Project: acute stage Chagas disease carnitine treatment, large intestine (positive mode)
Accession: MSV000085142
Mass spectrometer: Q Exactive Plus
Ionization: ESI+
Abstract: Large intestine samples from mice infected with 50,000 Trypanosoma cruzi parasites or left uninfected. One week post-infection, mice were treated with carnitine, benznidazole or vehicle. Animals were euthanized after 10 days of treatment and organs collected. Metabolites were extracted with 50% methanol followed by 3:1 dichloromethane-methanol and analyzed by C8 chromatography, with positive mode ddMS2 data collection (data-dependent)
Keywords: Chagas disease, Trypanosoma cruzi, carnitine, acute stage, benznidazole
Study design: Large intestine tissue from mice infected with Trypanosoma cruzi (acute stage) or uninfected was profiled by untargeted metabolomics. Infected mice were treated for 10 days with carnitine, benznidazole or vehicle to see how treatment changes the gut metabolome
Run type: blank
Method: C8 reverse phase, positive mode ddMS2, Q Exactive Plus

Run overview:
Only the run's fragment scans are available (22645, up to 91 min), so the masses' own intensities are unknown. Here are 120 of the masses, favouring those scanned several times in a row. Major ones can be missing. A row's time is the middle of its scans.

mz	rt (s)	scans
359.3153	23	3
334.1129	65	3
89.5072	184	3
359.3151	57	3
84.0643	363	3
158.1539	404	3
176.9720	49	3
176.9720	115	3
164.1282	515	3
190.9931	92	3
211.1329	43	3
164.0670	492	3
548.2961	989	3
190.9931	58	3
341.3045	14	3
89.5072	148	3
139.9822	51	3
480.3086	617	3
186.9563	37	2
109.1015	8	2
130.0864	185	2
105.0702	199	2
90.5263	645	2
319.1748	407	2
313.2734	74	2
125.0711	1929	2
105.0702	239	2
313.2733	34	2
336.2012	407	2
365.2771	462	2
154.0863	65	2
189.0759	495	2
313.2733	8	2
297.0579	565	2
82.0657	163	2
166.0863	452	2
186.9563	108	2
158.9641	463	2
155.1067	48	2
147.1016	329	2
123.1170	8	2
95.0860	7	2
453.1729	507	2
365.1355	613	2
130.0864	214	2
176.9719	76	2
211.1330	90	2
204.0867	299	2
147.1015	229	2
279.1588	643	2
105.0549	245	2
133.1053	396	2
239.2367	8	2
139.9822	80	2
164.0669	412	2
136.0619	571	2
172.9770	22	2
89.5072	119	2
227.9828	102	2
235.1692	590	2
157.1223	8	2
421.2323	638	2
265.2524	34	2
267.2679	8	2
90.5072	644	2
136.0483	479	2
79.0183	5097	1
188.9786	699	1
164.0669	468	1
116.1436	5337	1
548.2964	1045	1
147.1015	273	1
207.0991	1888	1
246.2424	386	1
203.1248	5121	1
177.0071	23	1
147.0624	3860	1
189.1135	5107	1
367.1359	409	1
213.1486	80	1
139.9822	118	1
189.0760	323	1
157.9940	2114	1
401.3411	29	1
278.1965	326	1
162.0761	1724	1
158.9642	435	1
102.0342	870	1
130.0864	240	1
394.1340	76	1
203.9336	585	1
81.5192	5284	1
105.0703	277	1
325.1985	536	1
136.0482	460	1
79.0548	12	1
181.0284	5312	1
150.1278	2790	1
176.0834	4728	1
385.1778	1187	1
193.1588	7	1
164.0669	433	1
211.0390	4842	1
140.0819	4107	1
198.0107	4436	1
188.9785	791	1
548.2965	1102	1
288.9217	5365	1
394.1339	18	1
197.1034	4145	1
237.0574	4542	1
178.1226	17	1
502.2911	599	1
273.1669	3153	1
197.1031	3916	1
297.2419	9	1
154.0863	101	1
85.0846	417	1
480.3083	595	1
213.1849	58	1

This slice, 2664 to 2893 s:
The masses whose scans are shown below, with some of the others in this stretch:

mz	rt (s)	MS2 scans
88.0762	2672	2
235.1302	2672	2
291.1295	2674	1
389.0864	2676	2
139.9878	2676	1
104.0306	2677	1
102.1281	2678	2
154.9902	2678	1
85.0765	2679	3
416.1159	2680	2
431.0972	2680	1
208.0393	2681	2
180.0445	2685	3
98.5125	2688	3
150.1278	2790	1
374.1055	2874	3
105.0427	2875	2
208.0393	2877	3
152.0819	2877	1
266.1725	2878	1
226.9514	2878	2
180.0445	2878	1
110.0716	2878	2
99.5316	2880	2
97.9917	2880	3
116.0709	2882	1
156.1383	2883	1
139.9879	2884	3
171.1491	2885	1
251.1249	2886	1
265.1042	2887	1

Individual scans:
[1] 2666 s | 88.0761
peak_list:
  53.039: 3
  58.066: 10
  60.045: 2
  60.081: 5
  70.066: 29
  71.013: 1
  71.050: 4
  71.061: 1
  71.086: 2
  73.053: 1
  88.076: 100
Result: Ion C4H10NO+, likely [M+H]+ of C4H9NO; structure open.
Fragment ions: 53.039 C4H5+ (loss of H2O + NH3) | 58.066 C3H8N+ (loss of CH2O) | 60.045 C2H6NO+ (loss of C2H4) | 60.081 C3H10N+ (loss of CO) | 70.066 C4H8N+ (loss of H2O) | 71.050 C4H7O+ (loss of NH3) | 88.076 C4H10NO+ (precursor)
Structure candidates for C4H9NO [M+H]+, most likely first: 2-methylazetidin-2-ol, CC1(O)CCN1: 0.07 | 3-aminobut-3-en-2-ol, C=C(N)C(C)O: 0.05 | 1-imino-2-methylpropan-2-ol, CC(C)(O)C=N: 0.03 | none of these: 0.85

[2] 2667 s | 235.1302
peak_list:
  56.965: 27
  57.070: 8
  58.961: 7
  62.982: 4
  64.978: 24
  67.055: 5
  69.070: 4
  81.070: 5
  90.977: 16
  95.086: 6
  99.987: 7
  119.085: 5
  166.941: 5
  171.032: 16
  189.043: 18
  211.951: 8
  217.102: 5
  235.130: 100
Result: Low-mass fragments fit 95.086 C7H11+, 81.070 C6H9+, 69.070 C5H9+. No confident formula. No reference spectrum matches.

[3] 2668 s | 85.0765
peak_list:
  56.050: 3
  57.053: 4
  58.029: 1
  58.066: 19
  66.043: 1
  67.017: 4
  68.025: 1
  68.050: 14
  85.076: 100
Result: Ion C4H9N2+, likely [M+H]+ of C4H8N2; structure open.
Fragment ions: 56.050 C3H6N+ (loss of CH3N) | 58.066 C3H8N+ (loss of HCN) | 68.050 C4H6N+ (loss of NH3) | 85.076 C4H9N2+ (precursor)

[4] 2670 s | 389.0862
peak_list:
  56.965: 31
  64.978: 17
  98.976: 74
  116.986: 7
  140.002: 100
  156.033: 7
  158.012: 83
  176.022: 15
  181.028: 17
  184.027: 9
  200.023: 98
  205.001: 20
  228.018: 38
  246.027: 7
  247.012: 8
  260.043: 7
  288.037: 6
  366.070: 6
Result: Probably not a sample metabolite as such: calcium adduct ion, CaC13H21N2O9+.

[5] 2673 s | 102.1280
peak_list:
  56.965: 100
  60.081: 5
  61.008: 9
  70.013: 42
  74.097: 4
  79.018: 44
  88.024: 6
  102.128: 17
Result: Ion formula probably C6H16N+. The call may need more than this one scan. Some main peaks are unassigned, so the spectrum may be mixed.

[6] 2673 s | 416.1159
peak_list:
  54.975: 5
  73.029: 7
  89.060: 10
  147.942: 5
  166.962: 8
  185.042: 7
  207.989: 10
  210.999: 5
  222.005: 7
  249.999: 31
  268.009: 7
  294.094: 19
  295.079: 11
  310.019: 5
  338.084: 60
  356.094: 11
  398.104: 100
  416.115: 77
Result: Ion C15H23NNaO11+, likely [M+Na]+ of C15H23NO11; structure open.

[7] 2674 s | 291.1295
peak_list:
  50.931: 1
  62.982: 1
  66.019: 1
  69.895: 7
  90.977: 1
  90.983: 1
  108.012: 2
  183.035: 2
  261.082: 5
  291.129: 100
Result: Ion formula probably C20H20P+.

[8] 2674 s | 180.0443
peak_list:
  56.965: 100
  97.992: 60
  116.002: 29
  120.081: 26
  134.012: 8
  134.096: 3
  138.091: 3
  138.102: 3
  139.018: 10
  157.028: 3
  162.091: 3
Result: Probably not a sample metabolite as such: calcium adduct ion, CaC6H10N3O+.

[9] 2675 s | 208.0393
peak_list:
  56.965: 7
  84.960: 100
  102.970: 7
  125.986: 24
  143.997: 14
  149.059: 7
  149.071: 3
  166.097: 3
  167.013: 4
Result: Reads as inorganic or metal-containing ion.

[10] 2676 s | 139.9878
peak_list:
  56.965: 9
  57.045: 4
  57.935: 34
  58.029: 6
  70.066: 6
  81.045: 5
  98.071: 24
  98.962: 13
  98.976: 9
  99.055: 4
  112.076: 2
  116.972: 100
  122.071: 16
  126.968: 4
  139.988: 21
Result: No confident formula. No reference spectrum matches.

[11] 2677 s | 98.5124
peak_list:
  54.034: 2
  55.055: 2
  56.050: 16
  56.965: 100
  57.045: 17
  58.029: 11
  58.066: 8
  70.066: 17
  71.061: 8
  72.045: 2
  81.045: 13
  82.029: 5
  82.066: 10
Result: No confident formula. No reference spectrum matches.

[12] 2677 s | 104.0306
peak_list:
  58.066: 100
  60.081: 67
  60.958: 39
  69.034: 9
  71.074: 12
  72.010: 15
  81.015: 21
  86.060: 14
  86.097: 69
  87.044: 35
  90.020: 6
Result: No confident formula. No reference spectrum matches.

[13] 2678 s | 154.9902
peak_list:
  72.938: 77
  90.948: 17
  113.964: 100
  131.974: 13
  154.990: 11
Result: Reads as inorganic or metal-containing ion.

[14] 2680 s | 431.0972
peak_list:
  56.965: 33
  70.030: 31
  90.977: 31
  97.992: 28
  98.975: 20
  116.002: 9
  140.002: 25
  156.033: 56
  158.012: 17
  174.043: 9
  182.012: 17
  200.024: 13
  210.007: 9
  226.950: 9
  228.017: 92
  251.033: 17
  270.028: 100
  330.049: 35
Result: Probably not a sample metabolite as such: calcium adduct ion, CaC15H23N2O10+.

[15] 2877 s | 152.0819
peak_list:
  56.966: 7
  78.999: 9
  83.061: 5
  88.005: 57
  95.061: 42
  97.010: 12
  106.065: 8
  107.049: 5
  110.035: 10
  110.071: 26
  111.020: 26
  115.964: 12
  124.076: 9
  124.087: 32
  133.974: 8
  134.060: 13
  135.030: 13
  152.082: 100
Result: Ion formula probably C7H10N3O+.

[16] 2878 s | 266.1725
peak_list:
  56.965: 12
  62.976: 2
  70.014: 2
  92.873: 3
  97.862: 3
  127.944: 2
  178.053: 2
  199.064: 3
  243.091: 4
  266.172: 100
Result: Ion formula C13H25NNaO3+; adduct and structure open. This ion alone may not settle the call.

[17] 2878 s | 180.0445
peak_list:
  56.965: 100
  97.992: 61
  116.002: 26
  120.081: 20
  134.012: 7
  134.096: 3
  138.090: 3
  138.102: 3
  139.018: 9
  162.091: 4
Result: Probably not a sample metabolite as such: calcium adduct ion, CaC6H10N3O+.

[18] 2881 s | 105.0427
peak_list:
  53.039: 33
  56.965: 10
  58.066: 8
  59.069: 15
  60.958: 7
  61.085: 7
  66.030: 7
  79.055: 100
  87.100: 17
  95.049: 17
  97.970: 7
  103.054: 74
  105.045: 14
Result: No confident formula. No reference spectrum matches.

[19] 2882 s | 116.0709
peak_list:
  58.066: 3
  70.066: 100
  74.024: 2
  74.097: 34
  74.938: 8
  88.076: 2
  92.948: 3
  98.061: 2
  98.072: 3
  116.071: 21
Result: [M+H]+ of C5H9NO2; probably Proline, O=C(O)C1CCCN1 or a near isomer.
Fragment ions: 70.066 C4H8N+ (loss of CH2O2) | 116.071 C5H10NO2+ (precursor)
Structure candidates for C5H9NO2 [M+H]+, most likely first: Proline, O=C(O)C1CCCN1: 0.50 | 2-(prop-1-enylamino)acetic acid, CC=CNCC(=O)O: 0.03 | none of these: 0.47

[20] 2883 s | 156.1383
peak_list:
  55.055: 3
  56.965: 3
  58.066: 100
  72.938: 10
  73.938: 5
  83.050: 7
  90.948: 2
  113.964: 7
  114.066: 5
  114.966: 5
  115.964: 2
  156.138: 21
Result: [M+H]+ of C9H17NO, probably Triacetonamine, CC1(C)CC(=O)CC(C)(C)N1. Likely class: Piperidines.
Fragment ions: 58.066 C3H8N+ (loss of C6H10O) | 83.050 C5H7O+ (loss of C4H11N) | 156.138 C9H18NO+ (precursor)
Structure candidates for C9H17NO [M+H]+, most likely first: Triacetonamine, CC1(C)CC(=O)CC(C)(C)N1: 0.88 | none of these: 0.12

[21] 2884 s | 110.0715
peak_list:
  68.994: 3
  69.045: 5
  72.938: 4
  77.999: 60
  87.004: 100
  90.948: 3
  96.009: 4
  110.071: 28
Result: Ion formula probably C5H8N3+. A better scan would help confirm this. Some main peaks are unassigned, so the spectrum may be mixed.

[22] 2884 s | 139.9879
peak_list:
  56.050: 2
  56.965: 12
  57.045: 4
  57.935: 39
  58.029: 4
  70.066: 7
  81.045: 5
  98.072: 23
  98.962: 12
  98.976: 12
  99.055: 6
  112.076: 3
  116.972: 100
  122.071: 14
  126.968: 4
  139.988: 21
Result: No confident formula. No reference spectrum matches.

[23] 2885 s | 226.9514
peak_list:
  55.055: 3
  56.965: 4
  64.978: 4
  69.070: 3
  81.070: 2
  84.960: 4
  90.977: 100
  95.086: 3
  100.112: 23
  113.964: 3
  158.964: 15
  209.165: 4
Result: Reads as salt cluster ion.

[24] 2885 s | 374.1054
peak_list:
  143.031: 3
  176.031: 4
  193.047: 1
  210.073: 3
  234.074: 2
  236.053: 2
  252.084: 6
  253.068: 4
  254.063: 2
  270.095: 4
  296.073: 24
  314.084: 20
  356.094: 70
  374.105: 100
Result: Ion C13H21NNaO10+, likely [M+Na]+ of C13H21NO10; structure open.

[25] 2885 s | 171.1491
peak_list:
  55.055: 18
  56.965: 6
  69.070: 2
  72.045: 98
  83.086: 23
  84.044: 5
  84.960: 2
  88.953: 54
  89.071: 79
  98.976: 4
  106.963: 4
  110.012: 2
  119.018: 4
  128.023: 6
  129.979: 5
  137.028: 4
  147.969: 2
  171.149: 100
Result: Tentatively 3-Cyclohexyl-1,1-dimethylurea, CN(C)C(=O)NC1CCCCC1 (C9H18N2O, [M+H]+).
Fragment ions: 55.055 C4H7+ (loss of C5H12N2O) | 72.045 C3H6NO+ (loss of C6H13N) | 83.086 C6H11+ (loss of C3H8N2O) | 84.044 C4H6NO+ (loss of C5H13N) | 89.071 C3H9N2O+ (loss of C6H10) | 171.149 C9H19N2O+ (precursor)
Structure candidates for C9H18N2O [M+H]+, most likely first: 3-Cyclohexyl-1,1-dimethylurea, CN(C)C(=O)NC1CCCCC1: 0.56 | none of these: 0.44

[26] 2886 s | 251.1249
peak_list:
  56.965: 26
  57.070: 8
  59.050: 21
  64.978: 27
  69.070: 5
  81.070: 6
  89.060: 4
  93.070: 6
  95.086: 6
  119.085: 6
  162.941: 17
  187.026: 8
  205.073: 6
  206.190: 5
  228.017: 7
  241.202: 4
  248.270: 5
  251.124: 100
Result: Low-mass fragments fit 95.086 C7H11+, 93.070 C7H9+, 81.070 C6H9+. No confident formula. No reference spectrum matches.

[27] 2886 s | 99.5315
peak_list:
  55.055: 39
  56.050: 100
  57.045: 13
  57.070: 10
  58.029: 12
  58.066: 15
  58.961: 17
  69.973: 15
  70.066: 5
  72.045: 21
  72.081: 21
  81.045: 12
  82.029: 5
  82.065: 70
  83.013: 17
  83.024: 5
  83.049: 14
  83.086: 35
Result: No confident formula. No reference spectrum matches.

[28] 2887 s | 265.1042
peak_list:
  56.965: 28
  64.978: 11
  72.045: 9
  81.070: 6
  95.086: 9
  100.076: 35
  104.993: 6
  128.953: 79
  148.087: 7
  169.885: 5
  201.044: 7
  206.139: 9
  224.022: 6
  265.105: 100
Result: Low-mass fragments fit 148.087 C8H10N3+, 100.076 C5H10NO+, 95.086 C7H11+, 81.070 C6H9+, 72.045 C3H6NO+. No confident formula. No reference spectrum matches.

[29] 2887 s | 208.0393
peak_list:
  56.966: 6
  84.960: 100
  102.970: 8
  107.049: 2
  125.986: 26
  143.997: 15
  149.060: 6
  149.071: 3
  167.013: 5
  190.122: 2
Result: Reads as inorganic or metal-containing ion.

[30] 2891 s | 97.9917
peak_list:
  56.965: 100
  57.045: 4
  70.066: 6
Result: Reads as inorganic or metal-containing ion.

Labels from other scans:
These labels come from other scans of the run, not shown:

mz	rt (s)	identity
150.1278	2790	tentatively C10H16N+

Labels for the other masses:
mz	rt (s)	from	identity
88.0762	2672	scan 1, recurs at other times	probably C4H9NO [M+H]+ (perhaps background, or a peak's tail)
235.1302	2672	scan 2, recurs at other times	unknown (perhaps background, or a peak's tail)
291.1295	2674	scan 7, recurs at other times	tentatively C20H20P+ (perhaps background, or a peak's tail)
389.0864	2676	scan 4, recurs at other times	probably a calcium adduct ion (perhaps background, or a peak's tail)
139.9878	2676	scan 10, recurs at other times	unknown (perhaps background, or a peak's tail)
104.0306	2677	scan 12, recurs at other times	unknown (perhaps background, or a peak's tail)
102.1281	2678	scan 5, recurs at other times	tentatively C6H16N+ (the spectrum may be mixed) (perhaps background, or a peak's tail)
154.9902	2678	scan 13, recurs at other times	probably an inorganic or metal-containing ion (perhaps background, or a peak's tail)
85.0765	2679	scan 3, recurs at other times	probably C4H8N2 [M+H]+ (perhaps background, or a peak's tail)
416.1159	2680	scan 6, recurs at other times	probably C15H23NO11 [M+Na]+ (perhaps background, or a peak's tail)
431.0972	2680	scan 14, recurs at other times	probably a calcium adduct ion (perhaps background, or a peak's tail)
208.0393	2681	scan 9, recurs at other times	probably an inorganic or metal-containing ion (perhaps background, or a peak's tail)
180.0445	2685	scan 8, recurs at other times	probably a calcium adduct ion (perhaps background, or a peak's tail)
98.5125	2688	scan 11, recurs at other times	unknown (perhaps background, or a peak's tail)
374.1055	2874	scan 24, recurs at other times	probably C13H21NO10 [M+Na]+ (perhaps background, or a peak's tail)
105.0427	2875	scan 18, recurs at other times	unknown (perhaps background, or a peak's tail)
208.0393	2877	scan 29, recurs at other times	probably an inorganic or metal-containing ion (perhaps background, or a peak's tail)
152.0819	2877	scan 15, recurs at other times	tentatively C7H10N3O+ (perhaps background, or a peak's tail)
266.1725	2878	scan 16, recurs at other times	probably C13H25NNaO3+ (perhaps background, or a peak's tail)
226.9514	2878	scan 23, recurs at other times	probably a salt cluster ion (perhaps background, or a peak's tail)
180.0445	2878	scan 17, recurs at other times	probably a calcium adduct ion (perhaps background, or a peak's tail)
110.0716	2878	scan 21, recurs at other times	tentatively C5H8N3+ (the spectrum may be mixed) (perhaps background, or a peak's tail)
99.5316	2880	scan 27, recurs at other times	unknown (perhaps background, or a peak's tail)
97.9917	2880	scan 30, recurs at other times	probably an inorganic or metal-containing ion (perhaps background, or a peak's tail)
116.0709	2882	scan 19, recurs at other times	likely Proline or an isomer, C5H9NO2 [M+H]+ (perhaps background, or a peak's tail)
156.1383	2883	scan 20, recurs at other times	likely Triacetonamine, C9H17NO [M+H]+, usually a lab contaminant (perhaps background, or a peak's tail)
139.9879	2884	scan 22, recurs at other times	unknown (perhaps background, or a peak's tail)
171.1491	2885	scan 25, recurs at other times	tentatively 3-Cyclohexyl-1,1-dimethylurea, C9H18N2O [M+H]+ (perhaps background, or a peak's tail)
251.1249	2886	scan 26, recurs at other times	unknown (perhaps background, or a peak's tail)
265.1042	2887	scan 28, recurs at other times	unknown (perhaps background, or a peak's tail)